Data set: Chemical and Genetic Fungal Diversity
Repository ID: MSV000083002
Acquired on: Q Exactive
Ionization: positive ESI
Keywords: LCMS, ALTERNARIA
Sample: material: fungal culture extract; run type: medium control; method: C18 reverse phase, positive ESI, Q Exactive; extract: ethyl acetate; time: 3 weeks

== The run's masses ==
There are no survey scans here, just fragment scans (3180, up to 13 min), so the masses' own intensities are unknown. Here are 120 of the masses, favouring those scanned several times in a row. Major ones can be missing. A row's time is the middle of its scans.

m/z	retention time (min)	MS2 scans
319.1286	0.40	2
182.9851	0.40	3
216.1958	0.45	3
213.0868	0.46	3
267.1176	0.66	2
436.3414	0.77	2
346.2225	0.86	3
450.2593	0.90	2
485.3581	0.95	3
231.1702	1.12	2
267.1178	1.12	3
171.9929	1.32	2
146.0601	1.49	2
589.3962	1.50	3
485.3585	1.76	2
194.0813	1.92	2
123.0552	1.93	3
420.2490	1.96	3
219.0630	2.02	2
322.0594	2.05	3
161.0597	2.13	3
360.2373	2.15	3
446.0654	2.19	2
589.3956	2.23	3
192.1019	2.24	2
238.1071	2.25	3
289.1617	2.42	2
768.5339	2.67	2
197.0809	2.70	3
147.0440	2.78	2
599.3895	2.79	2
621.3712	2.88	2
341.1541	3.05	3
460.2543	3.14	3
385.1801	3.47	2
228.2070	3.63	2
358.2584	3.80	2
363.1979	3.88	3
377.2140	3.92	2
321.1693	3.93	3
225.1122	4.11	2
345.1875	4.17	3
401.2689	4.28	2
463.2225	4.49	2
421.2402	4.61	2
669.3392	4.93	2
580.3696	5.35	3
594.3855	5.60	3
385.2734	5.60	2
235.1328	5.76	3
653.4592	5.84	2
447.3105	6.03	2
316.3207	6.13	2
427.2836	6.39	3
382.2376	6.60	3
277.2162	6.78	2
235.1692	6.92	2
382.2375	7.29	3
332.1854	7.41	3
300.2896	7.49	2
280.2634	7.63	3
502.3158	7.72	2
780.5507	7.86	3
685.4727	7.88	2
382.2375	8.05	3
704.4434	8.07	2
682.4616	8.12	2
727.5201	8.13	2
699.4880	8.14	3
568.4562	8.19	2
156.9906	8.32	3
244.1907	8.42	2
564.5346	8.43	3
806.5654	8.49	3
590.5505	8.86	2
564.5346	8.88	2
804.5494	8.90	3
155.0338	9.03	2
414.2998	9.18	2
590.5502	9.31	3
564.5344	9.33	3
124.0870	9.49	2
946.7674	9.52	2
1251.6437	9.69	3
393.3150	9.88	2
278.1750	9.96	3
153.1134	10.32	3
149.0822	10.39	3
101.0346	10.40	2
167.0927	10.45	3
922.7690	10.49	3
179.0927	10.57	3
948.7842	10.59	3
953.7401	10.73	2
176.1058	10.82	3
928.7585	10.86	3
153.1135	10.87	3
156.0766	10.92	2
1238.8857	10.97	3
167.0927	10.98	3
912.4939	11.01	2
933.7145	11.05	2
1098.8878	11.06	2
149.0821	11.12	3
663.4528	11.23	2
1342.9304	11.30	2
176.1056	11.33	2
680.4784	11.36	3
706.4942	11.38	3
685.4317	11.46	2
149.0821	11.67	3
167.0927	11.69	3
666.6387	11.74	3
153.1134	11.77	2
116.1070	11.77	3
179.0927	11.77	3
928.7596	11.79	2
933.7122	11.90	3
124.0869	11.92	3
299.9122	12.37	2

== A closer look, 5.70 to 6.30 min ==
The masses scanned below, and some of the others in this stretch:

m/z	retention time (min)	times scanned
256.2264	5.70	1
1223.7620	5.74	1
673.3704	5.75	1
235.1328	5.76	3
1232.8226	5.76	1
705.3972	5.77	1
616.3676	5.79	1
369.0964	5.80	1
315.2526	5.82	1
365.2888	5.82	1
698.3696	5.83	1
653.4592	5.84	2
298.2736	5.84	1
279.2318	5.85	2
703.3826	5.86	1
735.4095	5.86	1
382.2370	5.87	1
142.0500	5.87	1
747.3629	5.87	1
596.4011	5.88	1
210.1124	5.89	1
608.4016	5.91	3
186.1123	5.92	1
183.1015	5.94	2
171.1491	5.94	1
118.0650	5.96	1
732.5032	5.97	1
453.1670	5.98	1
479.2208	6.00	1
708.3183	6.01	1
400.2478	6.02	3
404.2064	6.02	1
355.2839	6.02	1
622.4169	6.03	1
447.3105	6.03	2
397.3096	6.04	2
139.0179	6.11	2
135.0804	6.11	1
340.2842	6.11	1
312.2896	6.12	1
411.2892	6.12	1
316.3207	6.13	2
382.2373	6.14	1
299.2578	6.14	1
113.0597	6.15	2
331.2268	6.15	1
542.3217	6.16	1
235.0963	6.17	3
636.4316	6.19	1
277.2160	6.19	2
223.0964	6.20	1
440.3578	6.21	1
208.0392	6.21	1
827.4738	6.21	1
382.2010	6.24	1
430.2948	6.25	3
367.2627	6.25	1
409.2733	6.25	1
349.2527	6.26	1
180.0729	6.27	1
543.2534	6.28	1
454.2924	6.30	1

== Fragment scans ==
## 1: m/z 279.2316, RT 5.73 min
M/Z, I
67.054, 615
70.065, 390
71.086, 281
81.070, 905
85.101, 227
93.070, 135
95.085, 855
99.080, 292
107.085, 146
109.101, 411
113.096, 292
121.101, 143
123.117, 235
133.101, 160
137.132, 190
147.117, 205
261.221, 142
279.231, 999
Formula only (level 4): ion C18H31O2+; adduct uncertain.
Assigned peaks: 279.231 = precursor; 261.221 = C18H29O+ loss of H2O; 147.117 = C11H15+; 137.132 = C10H17+; 133.101 = C10H13+; 123.117 = C9H15+; 121.101 = C9H13+; 113.096 = C7H13O+; 109.101 = C8H13+; 107.085 = C8H11+; 99.080 = C6H11O+; 95.085 = C7H11+; 93.070 = C7H9+; 85.101 = C6H13+; 81.070 = C6H9+; 71.086 = C5H11+; 67.054 = C5H7+

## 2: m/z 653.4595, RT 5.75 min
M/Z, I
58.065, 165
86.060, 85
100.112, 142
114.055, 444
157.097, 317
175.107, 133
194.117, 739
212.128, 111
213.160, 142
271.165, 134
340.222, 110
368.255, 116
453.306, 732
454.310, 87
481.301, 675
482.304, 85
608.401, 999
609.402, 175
Ion formula probably C33H61N6O7+. Confidence 0.55.
Assigned peaks: 608.401 = C31H54N5O7+ loss of C2H7N; 481.301 = C24H41N4O6+; 453.306 = C23H41N4O5+; 368.255 = C19H34N3O4+; 340.222 = C17H30N3O4+; 271.165 = C13H23N2O4+; 213.160 = C11H21N2O2+; 212.128 = C11H18NO3+; 194.117 = C11H16NO2+; 175.107 = C7H15N2O3+; 157.097 = C7H13N2O2+; 114.055 = C5H8NO2+; 100.112 = C6H14N+; 86.060 = C4H8NO+; 58.065 = C3H8N+

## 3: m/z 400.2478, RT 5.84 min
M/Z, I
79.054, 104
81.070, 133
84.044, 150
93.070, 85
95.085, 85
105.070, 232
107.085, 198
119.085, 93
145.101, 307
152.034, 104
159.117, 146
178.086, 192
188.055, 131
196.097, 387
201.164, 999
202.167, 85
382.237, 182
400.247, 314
C24H33NO4, seen as [M+H]+. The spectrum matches Altersetin, CC=CC=CC1C=CC2CC(C)CCC2C1(C)C(O)=C1C(=O)C(C(C)O)N=C1O (MSI level 2). The isomer CC=CC=CC1C=CC2CC(C)CCC2C1(C)C(=O)c1c(O)[nH]c(C(C)O)c1O fits about as well. Compound class: Organoheterocyclic compounds / Pyrrolines.
Assigned peaks: 400.247 = precursor; 382.237 = C24H32NO3+ loss of H2O; 201.164 = C15H21+; 196.097 = C10H14NO3+; 178.086 = C10H12NO2+; 159.117 = C12H15+; 152.034 = C7H6NO3+; 145.101 = C11H13+; 119.085 = C9H11+; 107.085 = C8H11+; 105.070 = C8H9+; 95.085 = C7H11+; 93.070 = C7H9+; 84.044 = C4H6NO+; 81.070 = C6H9+; 79.054 = C6H7+

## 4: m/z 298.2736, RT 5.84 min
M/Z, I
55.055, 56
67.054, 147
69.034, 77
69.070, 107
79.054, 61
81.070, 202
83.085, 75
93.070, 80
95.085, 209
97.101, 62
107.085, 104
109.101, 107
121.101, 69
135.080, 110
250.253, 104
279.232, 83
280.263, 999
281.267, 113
Likely formula C18H35NO2 ([M+H]+, ion C18H36NO2+). Confidence 0.91.
Assigned peaks: 280.263 = C18H34NO+ loss of H2O; 250.253 = C17H32N+ loss of CH4O2; 135.080 = C9H11O+; 121.101 = C9H13+; 109.101 = C8H13+; 107.085 = C8H11+; 97.101 = C7H13+; 95.085 = C7H11+; 93.070 = C7H9+; 83.085 = C6H11+; 81.070 = C6H9+; 79.054 = C6H7+; 69.070 = C5H9+; 69.034 = C4H5O+; 67.054 = C5H7+; 55.055 = C4H7+

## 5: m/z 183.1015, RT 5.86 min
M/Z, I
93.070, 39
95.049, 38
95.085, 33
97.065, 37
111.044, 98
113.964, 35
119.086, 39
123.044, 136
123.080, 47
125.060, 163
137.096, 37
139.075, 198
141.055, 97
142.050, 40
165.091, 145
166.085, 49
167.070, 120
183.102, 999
Likely formula C10H14O3 ([M+H]+, ion C10H15O3+). Confidence 0.87.
Assigned peaks: 183.102 = precursor; 167.070 = C9H11O3+ loss of CH4; 165.091 = C10H13O2+ loss of H2O; 141.055 = C7H9O3+ loss of C3H6; 139.075 = C8H11O2+ loss of C2H4O; 137.096 = C9H13O+ loss of CH2O2; 125.060 = C7H9O2+ loss of C3H6O; 123.080 = C8H11O+ loss of C2H4O2; 123.044 = C7H7O2+ loss of C3H8O; 119.086 = C9H11+ loss of CH2O2 + H2O; 111.044 = C6H7O2+ loss of C4H8O; 97.065 = C6H9O+ loss of C4H6O2; 95.085 = C7H11+ loss of C3H4O3; 95.049 = C6H7O+ loss of C4H8O2; 93.070 = C7H9+ loss of C3H6O3

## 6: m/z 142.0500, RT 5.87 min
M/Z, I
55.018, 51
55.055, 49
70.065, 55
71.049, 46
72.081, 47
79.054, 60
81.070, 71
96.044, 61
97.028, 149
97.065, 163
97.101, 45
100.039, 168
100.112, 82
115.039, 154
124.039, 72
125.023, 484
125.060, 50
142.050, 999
Ion formula C6H8NO3+; adduct and structure open. Confidence 0.99.
Assigned peaks: 142.050 = precursor; 125.023 = C6H5O3+ loss of NH3; 124.039 = C6H6NO2+ loss of H2O; 115.039 = C5H7O3+ loss of HCN; 100.039 = C4H6NO2+ loss of C2H2O; 97.028 = C5H5O2+ loss of CH3NO; 96.044 = C5H6NO+ loss of CH2O2; 71.049 = C4H7O+ loss of C2HNO2; 70.065 = C4H8N+ loss of C2O3; 55.055 = C4H7+ loss of C2HNO3; 55.018 = C3H3O+ loss of C3H5NO2

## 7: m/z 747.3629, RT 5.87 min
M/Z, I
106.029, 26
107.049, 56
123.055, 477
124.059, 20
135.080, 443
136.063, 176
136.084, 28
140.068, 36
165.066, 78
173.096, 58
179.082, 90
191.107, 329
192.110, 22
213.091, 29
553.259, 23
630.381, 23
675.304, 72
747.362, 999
Fragments with one fitting formula: 135.080 C9H11O+, 123.055 C6H7N2O+, 107.049 C7H7O+. Tentative formulas, best first: C45H51N2O8+, score 0.19.

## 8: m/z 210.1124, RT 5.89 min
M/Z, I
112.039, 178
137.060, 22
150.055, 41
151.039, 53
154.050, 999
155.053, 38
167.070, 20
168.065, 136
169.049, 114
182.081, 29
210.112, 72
Likely formula C11H15NO3 ([M+H]+, ion C11H16NO3+). Confidence 0.86.
Assigned peaks: 210.112 = precursor; 168.065 = C8H10NO3+ loss of C3H6; 154.050 = C7H8NO3+ loss of C4H8; 151.039 = C8H7O3+ loss of C3H9N; 150.055 = C8H8NO2+ loss of C3H8O; 112.039 = C5H6NO2+ loss of C6H10O

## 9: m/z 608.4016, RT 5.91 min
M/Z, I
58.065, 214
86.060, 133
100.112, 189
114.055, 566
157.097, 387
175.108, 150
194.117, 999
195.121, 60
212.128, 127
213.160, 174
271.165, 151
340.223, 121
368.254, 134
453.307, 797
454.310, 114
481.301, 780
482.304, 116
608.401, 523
Ion formula C31H54N5O7+; adduct and structure open. Confidence 1.00. Likely class: Peptidomimetics.
Assigned peaks: 608.401 = precursor; 481.301 = C24H41N4O6+; 453.307 = C23H41N4O5+; 368.254 = C19H34N3O4+; 340.223 = C17H30N3O4+; 271.165 = C13H23N2O4+; 213.160 = C11H21N2O2+; 212.128 = C11H18NO3+; 194.117 = C11H16NO2+; 175.108 = C7H15N2O3+; 157.097 = C7H13N2O2+; 114.055 = C5H8NO2+; 100.112 = C6H14N+; 86.060 = C4H8NO+; 58.065 = C3H8N+

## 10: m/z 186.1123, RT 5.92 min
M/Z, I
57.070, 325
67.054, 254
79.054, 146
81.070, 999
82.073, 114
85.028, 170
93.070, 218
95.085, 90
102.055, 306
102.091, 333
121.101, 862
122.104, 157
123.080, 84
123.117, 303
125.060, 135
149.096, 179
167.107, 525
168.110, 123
Likely formula C9H15NO3 ([M+H]+, ion C9H16NO3+). A better scan would help confirm this. Confidence 0.77.
Assigned peaks: 125.060 = C7H9O2+ loss of C2H7NO; 123.080 = C8H11O+ loss of CH5NO2; 102.091 = C5H12NO+ loss of C4H4O2; 102.055 = C4H8NO2+ loss of C5H8O; 95.085 = C7H11+ loss of C2H5NO3; 93.070 = C7H9+ loss of C2H7NO3; 85.028 = C4H5O2+; 81.070 = C6H9+; 79.054 = C6H7+; 67.054 = C5H7+; 57.070 = C4H9+
Chance of each structure for C9H15NO3 [M+H]+: CC(=O)CC(=O)NC(=O)CC(C)C (in silico): 6%; 2-methyl-N-(3-oxobutanoyl)butanamide, CCC(C)C(=O)NC(=O)CC(C)=O: 5%; N-(3-oxobutanoyl)pentanamide, CCCCC(=O)NC(=O)CC(C)=O: 4%; something else: 85%

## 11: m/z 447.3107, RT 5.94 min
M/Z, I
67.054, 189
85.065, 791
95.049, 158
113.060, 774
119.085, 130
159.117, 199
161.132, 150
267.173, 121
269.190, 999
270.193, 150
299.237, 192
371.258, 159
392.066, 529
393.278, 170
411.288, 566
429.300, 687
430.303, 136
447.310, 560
Ion formula C27H43O5+; adduct and structure open. Confidence 1.00. Likely class: Steroids and steroid derivatives.
Assigned peaks: 447.310 = precursor; 429.300 = C27H41O4+ loss of H2O; 411.288 = C27H39O3+ loss of 2 H2O; 393.278 = C27H37O2+ loss of 3 H2O; 371.258 = C24H35O3+ loss of C3H8O2; 299.237 = C21H31O+; 269.190 = C19H25O+; 161.132 = C12H17+; 159.117 = C12H15+; 119.085 = C9H11+; 113.060 = C6H9O2+; 95.049 = C6H7O+; 85.065 = C5H9O+; 67.054 = C5H7+

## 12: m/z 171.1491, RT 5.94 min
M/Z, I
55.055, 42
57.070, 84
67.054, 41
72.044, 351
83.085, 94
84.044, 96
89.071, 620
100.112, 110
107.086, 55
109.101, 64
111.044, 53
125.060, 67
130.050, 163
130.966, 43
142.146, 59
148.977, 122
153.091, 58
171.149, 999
Likely formula C9H18N2O ([M+H]+, ion C9H19N2O+). Confidence 0.92.
Assigned peaks: 171.149 = precursor; 109.101 = C8H13+ loss of CH6N2O; 107.086 = C8H11+; 100.112 = C6H14N+ loss of C3H5NO; 89.071 = C3H9N2O+ loss of C6H10; 84.044 = C4H6NO+ loss of C5H13N; 83.085 = C6H11+ loss of C3H8N2O; 72.044 = C3H6NO+ loss of C6H13N; 67.054 = C5H7+; 57.070 = C4H9+; 55.055 = C4H7+
Chance of each structure for C9H18N2O [M+H]+: 3-Cyclohexyl-1,1-dimethylurea, CN(C)C(=O)NC1CCCCC1: 14%; something else: 86%

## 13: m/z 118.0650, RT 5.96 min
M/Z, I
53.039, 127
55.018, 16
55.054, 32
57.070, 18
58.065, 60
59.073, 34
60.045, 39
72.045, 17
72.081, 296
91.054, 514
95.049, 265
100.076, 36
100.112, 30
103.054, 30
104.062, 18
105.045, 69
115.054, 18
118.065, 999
Ion formula probably C8H8N+.

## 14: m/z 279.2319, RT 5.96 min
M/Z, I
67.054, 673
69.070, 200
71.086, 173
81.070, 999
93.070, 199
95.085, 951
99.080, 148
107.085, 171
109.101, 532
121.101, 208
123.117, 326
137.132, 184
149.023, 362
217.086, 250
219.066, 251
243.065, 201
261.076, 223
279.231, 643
Precursor ion composition C18H31O2+; no structure assigned.
Assigned peaks: 279.231 = precursor; 137.132 = C10H17+; 123.117 = C9H15+; 121.101 = C9H13+; 109.101 = C8H13+; 107.085 = C8H11+; 99.080 = C6H11O+; 95.085 = C7H11+; 93.070 = C7H9+; 81.070 = C6H9+; 71.086 = C5H11+; 69.070 = C5H9+; 67.054 = C5H7+

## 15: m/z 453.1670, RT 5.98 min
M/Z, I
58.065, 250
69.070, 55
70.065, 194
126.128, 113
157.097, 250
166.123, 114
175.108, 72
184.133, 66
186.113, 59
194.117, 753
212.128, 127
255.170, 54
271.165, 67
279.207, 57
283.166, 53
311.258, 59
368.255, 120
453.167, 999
Fragments with one fitting formula: 166.123 C10H16NO+, 157.097 C7H13N2O2+, 126.128 C8H16N+, 70.065 C4H8N+, 69.070 C5H9+, 58.065 C3H8N+. Possible markers: 70.065 (proline immonium).

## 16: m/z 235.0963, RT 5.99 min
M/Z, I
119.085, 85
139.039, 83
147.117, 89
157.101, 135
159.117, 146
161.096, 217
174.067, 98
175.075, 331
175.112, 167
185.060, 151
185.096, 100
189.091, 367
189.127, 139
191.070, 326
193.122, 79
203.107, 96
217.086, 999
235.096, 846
Likely formula C13H14O4 ([M+H]+, ion C13H15O4+). Confidence 0.82.
Assigned peaks: 235.096 = precursor; 217.086 = C13H13O3+ loss of H2O; 191.070 = C11H11O3+ loss of C2H4O; 189.091 = C12H13O2+ loss of CH2O2; 185.060 = C12H9O2+; 175.075 = C11H11O2+ loss of C2H4O2; 161.096 = C11H13O+ loss of C2H2O3; 157.101 = C12H13+ loss of CH2O4; 147.117 = C11H15+ loss of C2O4; 139.039 = C7H7O3+ loss of C6H8O; 119.085 = C9H11+

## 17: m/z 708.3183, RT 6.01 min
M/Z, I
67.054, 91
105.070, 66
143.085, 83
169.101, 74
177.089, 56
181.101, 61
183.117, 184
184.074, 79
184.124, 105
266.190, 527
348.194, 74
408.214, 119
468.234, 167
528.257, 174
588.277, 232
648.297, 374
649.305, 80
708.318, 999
Mass differences fit C2H4O2 to 648.297, C6H12O6 to 528.257. Fragments with one fitting formula: 169.101 C13H13+, 143.085 C11H11+, 105.070 C8H9+, 67.054 C5H7+.

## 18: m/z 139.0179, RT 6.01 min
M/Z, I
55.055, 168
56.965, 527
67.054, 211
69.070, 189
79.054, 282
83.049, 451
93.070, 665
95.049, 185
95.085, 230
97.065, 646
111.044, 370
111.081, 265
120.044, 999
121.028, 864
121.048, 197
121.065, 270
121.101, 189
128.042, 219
Fragments with one fitting formula: 55.055 C4H7+.

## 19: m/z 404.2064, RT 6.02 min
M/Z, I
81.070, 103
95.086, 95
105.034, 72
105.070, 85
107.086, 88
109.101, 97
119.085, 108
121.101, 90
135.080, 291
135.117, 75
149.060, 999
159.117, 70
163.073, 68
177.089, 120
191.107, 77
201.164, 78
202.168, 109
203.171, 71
Likely formula C22H26O6 ([M+NH4]+, ion C22H30NO6+). Confidence 0.88.
Assigned peaks: 201.164 = C15H21+; 191.107 = C12H15O2+; 159.117 = C12H15+; 149.060 = C9H9O2+; 135.117 = C10H15+; 135.080 = C9H11O+; 121.101 = C9H13+; 119.085 = C9H11+; 109.101 = C8H13+; 107.086 = C8H11+; 105.070 = C8H9+; 105.034 = C7H5O+; 95.086 = C7H11+; 81.070 = C6H9+

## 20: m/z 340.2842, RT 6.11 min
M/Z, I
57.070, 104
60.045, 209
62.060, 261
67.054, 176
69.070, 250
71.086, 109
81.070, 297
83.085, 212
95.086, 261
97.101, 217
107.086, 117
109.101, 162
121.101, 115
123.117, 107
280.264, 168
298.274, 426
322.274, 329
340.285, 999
Tentatively the lipid NAE 18:2;O (C20H37NO3, [M+H]+). Confidence 0.55.
Assigned peaks: 340.285 = precursor; 322.274 = C20H36NO2+ loss of H2O; 298.274 = C18H36NO2+ loss of C2H2O; 280.264 = C18H34NO+ loss of C2H4O2; 123.117 = C9H15+; 121.101 = C9H13+; 109.101 = C8H13+; 107.086 = C8H11+; 97.101 = C7H13+; 95.086 = C7H11+; 83.085 = C6H11+; 81.070 = C6H9+; 71.086 = C5H11+; 69.070 = C5H9+; 67.054 = C5H7+; 62.060 = C2H8NO+; 60.045 = C2H6NO+; 57.070 = C4H9+

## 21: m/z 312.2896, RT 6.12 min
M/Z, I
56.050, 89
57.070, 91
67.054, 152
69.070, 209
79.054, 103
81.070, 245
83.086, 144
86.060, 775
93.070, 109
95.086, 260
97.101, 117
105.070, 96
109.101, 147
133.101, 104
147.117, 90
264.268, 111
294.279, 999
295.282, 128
Tentatively the lipid SPB 19:2;O2 (C19H37NO2, [M+H]+). Confidence 0.88.
Assigned peaks: 294.279 = C19H36NO+ loss of H2O; 264.268 = C18H34N+ loss of CH4O2; 147.117 = C11H15+; 133.101 = C10H13+; 109.101 = C8H13+; 105.070 = C8H9+; 97.101 = C7H13+; 95.086 = C7H11+; 93.070 = C7H9+; 86.060 = C4H8NO+; 83.086 = C6H11+; 81.070 = C6H9+; 79.054 = C6H7+; 69.070 = C5H9+; 67.054 = C5H7+; 57.070 = C4H9+; 56.050 = C3H6N+

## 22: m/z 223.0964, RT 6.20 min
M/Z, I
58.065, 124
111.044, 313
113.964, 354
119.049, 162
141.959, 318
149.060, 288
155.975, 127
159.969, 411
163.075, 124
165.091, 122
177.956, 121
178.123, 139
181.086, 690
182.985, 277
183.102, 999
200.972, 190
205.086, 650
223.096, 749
Likely formula C12H14O4 ([M+H]+, ion C12H15O4+). Confidence 0.86.
Assigned peaks: 223.096 = precursor; 205.086 = C12H13O3+ loss of H2O; 181.086 = C10H13O3+ loss of C2H2O; 165.091 = C10H13O2+ loss of C2H2O2; 163.075 = C10H11O2+ loss of C2H4O2; 149.060 = C9H9O2+ loss of C3H6O2; 119.049 = C8H7O+; 111.044 = C6H7O2+

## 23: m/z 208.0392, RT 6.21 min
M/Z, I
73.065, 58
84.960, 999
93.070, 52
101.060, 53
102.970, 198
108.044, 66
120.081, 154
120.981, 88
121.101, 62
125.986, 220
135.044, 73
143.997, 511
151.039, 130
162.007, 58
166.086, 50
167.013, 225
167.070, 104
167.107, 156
Probably not a sample metabolite as such: calcium adduct ion, CaC7H10N3O2+. A better scan would help confirm this. Confidence 0.79.

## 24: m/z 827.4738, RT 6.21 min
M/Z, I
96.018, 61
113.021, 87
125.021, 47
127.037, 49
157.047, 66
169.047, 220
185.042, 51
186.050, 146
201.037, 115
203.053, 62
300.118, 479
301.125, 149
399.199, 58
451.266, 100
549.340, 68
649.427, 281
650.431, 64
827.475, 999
Likely formula C41H72O15 ([M+Na]+, ion C41H72NaO15+). Confidence 0.84. Likely class: Prenol lipids.
Assigned peaks: 827.475 = precursor; 649.427 = C35H62NaO9+; 451.266 = C23H40NaO7+; 399.199 = C18H32NaO8+; 301.125 = C12H22NaO7+; 203.053 = C6H12NaO6+; 201.037 = C6H10NaO6+; 185.042 = C6H10NaO5+; 169.047 = C6H10NaO4+; 157.047 = C5H10NaO4+; 127.037 = C4H8NaO3+; 125.021 = C4H6NaO3+; 113.021 = C3H6NaO3+
Chance of each structure for C41H72O15 [M+Na]+: CCC(C)CC(C)C=C(C)C(OC1OC(CO)C(O)C(O)C1O)C(C)C=C(C)C(O)C(C)C=C(C)C(O)C(C)C=C(C)C(=O)OC(C(O)CO)C(O)C(O)CO: 4%; CCC(C)CC(C)C=C(C)C(OC1OC(CO)C(O)C(O)C1O)C(C)C=C(C)C(O)C(C)C=C(C)C(O)C(C)C=C(C)C(=O)OC(CO)C(O)C(O)C(O)CO: 4%; CCC(C)CC(C)C=C(C)C(OC1OC(CO)C(O)C(O)C1O)C(C)C=C(C)C(O)C(C)C=C(C)C(O)C(C)C=C(C)C(=O)OCC(O)C(O)C(O)C(O)CO: 4%; something else: 88%

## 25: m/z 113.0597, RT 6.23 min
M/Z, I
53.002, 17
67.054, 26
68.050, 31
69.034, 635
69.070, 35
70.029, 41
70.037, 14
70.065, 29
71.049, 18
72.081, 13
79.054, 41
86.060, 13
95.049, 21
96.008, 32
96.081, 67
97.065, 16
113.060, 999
[M+H-H2O]+ of C6H10O3; best candidate, uncertain: (Hydroxyethyl)methacrylate, C=C(C)C(=O)OCCO. Confidence 0.67.
Assigned peaks: 113.060 = precursor; 69.070 = C5H9+ loss of CO2; 69.034 = C4H5O+ loss of C2H4O; 67.054 = C5H7+ loss of CH2O2
Chance of each structure for C6H10O3 [M+H-H2O]+: (Hydroxyethyl)methacrylate, C=C(C)C(=O)OCCO: 67%; something else: 33%

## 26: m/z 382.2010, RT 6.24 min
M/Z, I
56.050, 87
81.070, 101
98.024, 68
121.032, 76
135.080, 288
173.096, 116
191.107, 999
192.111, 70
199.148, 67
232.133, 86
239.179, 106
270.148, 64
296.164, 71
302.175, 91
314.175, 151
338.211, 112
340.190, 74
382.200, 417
Ion formula probably C23H28NO4+. Confidence 0.89.
Assigned peaks: 382.200 = precursor; 340.190 = C21H26NO3+ loss of C2H2O; 338.211 = C22H28NO2+ loss of CO2; 314.175 = C19H24NO3+ loss of C4H4O; 302.175 = C18H24NO3+ loss of C5H4O; 296.164 = C19H22NO2+ loss of C4H6O2; 270.148 = C17H20NO2+; 239.179 = C18H23+; 232.133 = C14H18NO2+; 199.148 = C15H19+; 191.107 = C12H15O2+; 173.096 = C12H13O+; 135.080 = C9H11O+; 98.024 = C4H4NO2+; 81.070 = C6H9+; 56.050 = C3H6N+

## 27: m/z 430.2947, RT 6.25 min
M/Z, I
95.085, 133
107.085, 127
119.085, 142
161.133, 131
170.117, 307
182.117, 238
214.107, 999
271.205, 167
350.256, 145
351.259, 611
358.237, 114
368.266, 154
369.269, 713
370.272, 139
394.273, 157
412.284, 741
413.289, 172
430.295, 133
[M+H]+ of C26H39NO4; best candidate, uncertain: CCC(C)c1c(O)c(C(=O)C2C3C(C)CC(C)CC3C=CC2C2(C)OC2C)c(O)n1C. A better scan would help confirm this. Confidence 0.70.
Assigned peaks: 430.295 = precursor; 412.284 = C26H38NO3+ loss of H2O; 394.273 = C26H36NO2+ loss of 2 H2O; 358.237 = C22H32NO3+ loss of C4H8O; 271.205 = C19H27O+; 214.107 = C10H16NO4+; 182.117 = C10H16NO2+; 170.117 = C9H16NO2+; 161.133 = C12H17+; 119.085 = C9H11+; 107.085 = C8H11+; 95.085 = C7H11+
Chance of each structure for C26H39NO4 [M+H]+: CCC(C)c1c(O)c(C(=O)C2C3C(C)CC(C)CC3C=CC2C2(C)OC2C)c(O)n1C: 70%; C=C(C(C)O)C1C=CC2CC(C)CC(C)C2C1C(O)=C1C(=O)C(C(C)CC)N(C)C1=O: 6%; CC1=CC2CC(C)CC(C)C2C(C(=O)C2=C(O)C(C(C)C)N(C)C2=O)C1C1(C)OC1C: 5%; CC(C)CC1C(=O)C(=C(O)C2C3C(C)CC(C)CC3C=CC2C2(C)OC2C)C(=O)N1C: 3%; something else: 16%

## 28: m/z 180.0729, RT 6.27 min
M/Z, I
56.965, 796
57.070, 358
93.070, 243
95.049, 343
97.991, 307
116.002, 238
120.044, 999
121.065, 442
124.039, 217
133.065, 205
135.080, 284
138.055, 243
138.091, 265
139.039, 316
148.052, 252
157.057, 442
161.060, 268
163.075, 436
Fragments with one fitting formula: 57.070 C4H9+.

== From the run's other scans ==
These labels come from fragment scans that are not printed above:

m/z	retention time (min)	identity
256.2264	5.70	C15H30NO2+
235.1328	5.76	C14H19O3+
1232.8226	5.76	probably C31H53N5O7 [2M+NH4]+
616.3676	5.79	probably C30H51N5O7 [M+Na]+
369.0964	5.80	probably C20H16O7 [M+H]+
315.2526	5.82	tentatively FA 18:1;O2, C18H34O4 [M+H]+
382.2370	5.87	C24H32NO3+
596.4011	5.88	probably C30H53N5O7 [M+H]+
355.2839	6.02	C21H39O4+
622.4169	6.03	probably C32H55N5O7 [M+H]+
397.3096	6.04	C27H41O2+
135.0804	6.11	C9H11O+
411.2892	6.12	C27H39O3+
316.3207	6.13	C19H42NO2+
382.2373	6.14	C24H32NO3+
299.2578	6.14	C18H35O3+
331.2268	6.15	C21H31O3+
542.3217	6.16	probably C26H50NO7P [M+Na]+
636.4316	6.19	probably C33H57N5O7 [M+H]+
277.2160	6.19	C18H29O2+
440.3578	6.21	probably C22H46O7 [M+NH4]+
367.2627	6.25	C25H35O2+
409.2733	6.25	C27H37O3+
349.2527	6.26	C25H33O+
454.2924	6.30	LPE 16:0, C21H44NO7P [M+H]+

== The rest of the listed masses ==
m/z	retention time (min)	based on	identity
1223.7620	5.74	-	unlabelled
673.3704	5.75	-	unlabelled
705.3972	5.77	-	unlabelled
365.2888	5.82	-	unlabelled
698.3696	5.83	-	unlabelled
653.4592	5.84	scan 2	tentatively C33H61N6O7+
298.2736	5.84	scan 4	probably C18H35NO2 [M+H]+
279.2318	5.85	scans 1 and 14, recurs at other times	C18H31O2+ (perhaps background, or a peak's tail)
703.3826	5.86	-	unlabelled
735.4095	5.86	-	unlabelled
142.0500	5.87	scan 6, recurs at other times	C6H8NO3+ (perhaps background, or a peak's tail)
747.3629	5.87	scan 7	unlabelled
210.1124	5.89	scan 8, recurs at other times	probably C11H15NO3 [M+H]+ (perhaps background, or a peak's tail)
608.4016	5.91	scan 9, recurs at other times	C31H54N5O7+ (perhaps background, or a peak's tail)
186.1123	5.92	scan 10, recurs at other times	probably C9H15NO3 [M+H]+ (perhaps background, or a peak's tail)
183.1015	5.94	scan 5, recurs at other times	probably C10H14O3 [M+H]+ (perhaps background, or a peak's tail)
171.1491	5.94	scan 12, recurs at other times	probably C9H18N2O [M+H]+ (perhaps background, or a peak's tail)
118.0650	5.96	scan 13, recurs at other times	tentatively C8H8N+ (perhaps background, or a peak's tail)
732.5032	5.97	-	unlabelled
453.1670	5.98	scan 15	unlabelled
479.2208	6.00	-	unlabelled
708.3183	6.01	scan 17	unlabelled
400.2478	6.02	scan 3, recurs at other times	putatively Altersetin or an isomer, C24H33NO4 [M+H]+ (perhaps background, or a peak's tail)
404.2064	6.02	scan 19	probably C22H26O6 [M+NH4]+
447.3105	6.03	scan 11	C27H43O5+
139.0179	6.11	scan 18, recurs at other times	unlabelled (perhaps background, or a peak's tail)
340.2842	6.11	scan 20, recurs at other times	tentatively NAE 18:2;O, C20H37NO3 [M+H]+ (perhaps background, or a peak's tail)
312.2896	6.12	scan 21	tentatively SPB 19:2;O2, C19H37NO2 [M+H]+
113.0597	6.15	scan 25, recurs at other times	tentatively (Hydroxyethyl)methacrylate, C6H10O3 [M+H-H2O]+, usually a lab contaminant (perhaps background, or a peak's tail)
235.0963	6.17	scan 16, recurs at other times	probably C13H14O4 [M+H]+ (perhaps background, or a peak's tail)
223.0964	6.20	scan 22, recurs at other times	probably C12H14O4 [M+H]+ (perhaps background, or a peak's tail)
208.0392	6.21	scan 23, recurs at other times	probably a calcium adduct ion (perhaps background, or a peak's tail)
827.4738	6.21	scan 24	probably C41H72O15 [M+Na]+
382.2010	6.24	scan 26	tentatively C23H28NO4+
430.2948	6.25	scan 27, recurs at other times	tentatively CCC(C)c1c(O)c(C(=O)C2C3C(C)CC(C)CC3C=CC2C2(C)OC2C)c(O)n1C, C26H39NO4 [M+H]+ (perhaps background, or a peak's tail)
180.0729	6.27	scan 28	unlabelled
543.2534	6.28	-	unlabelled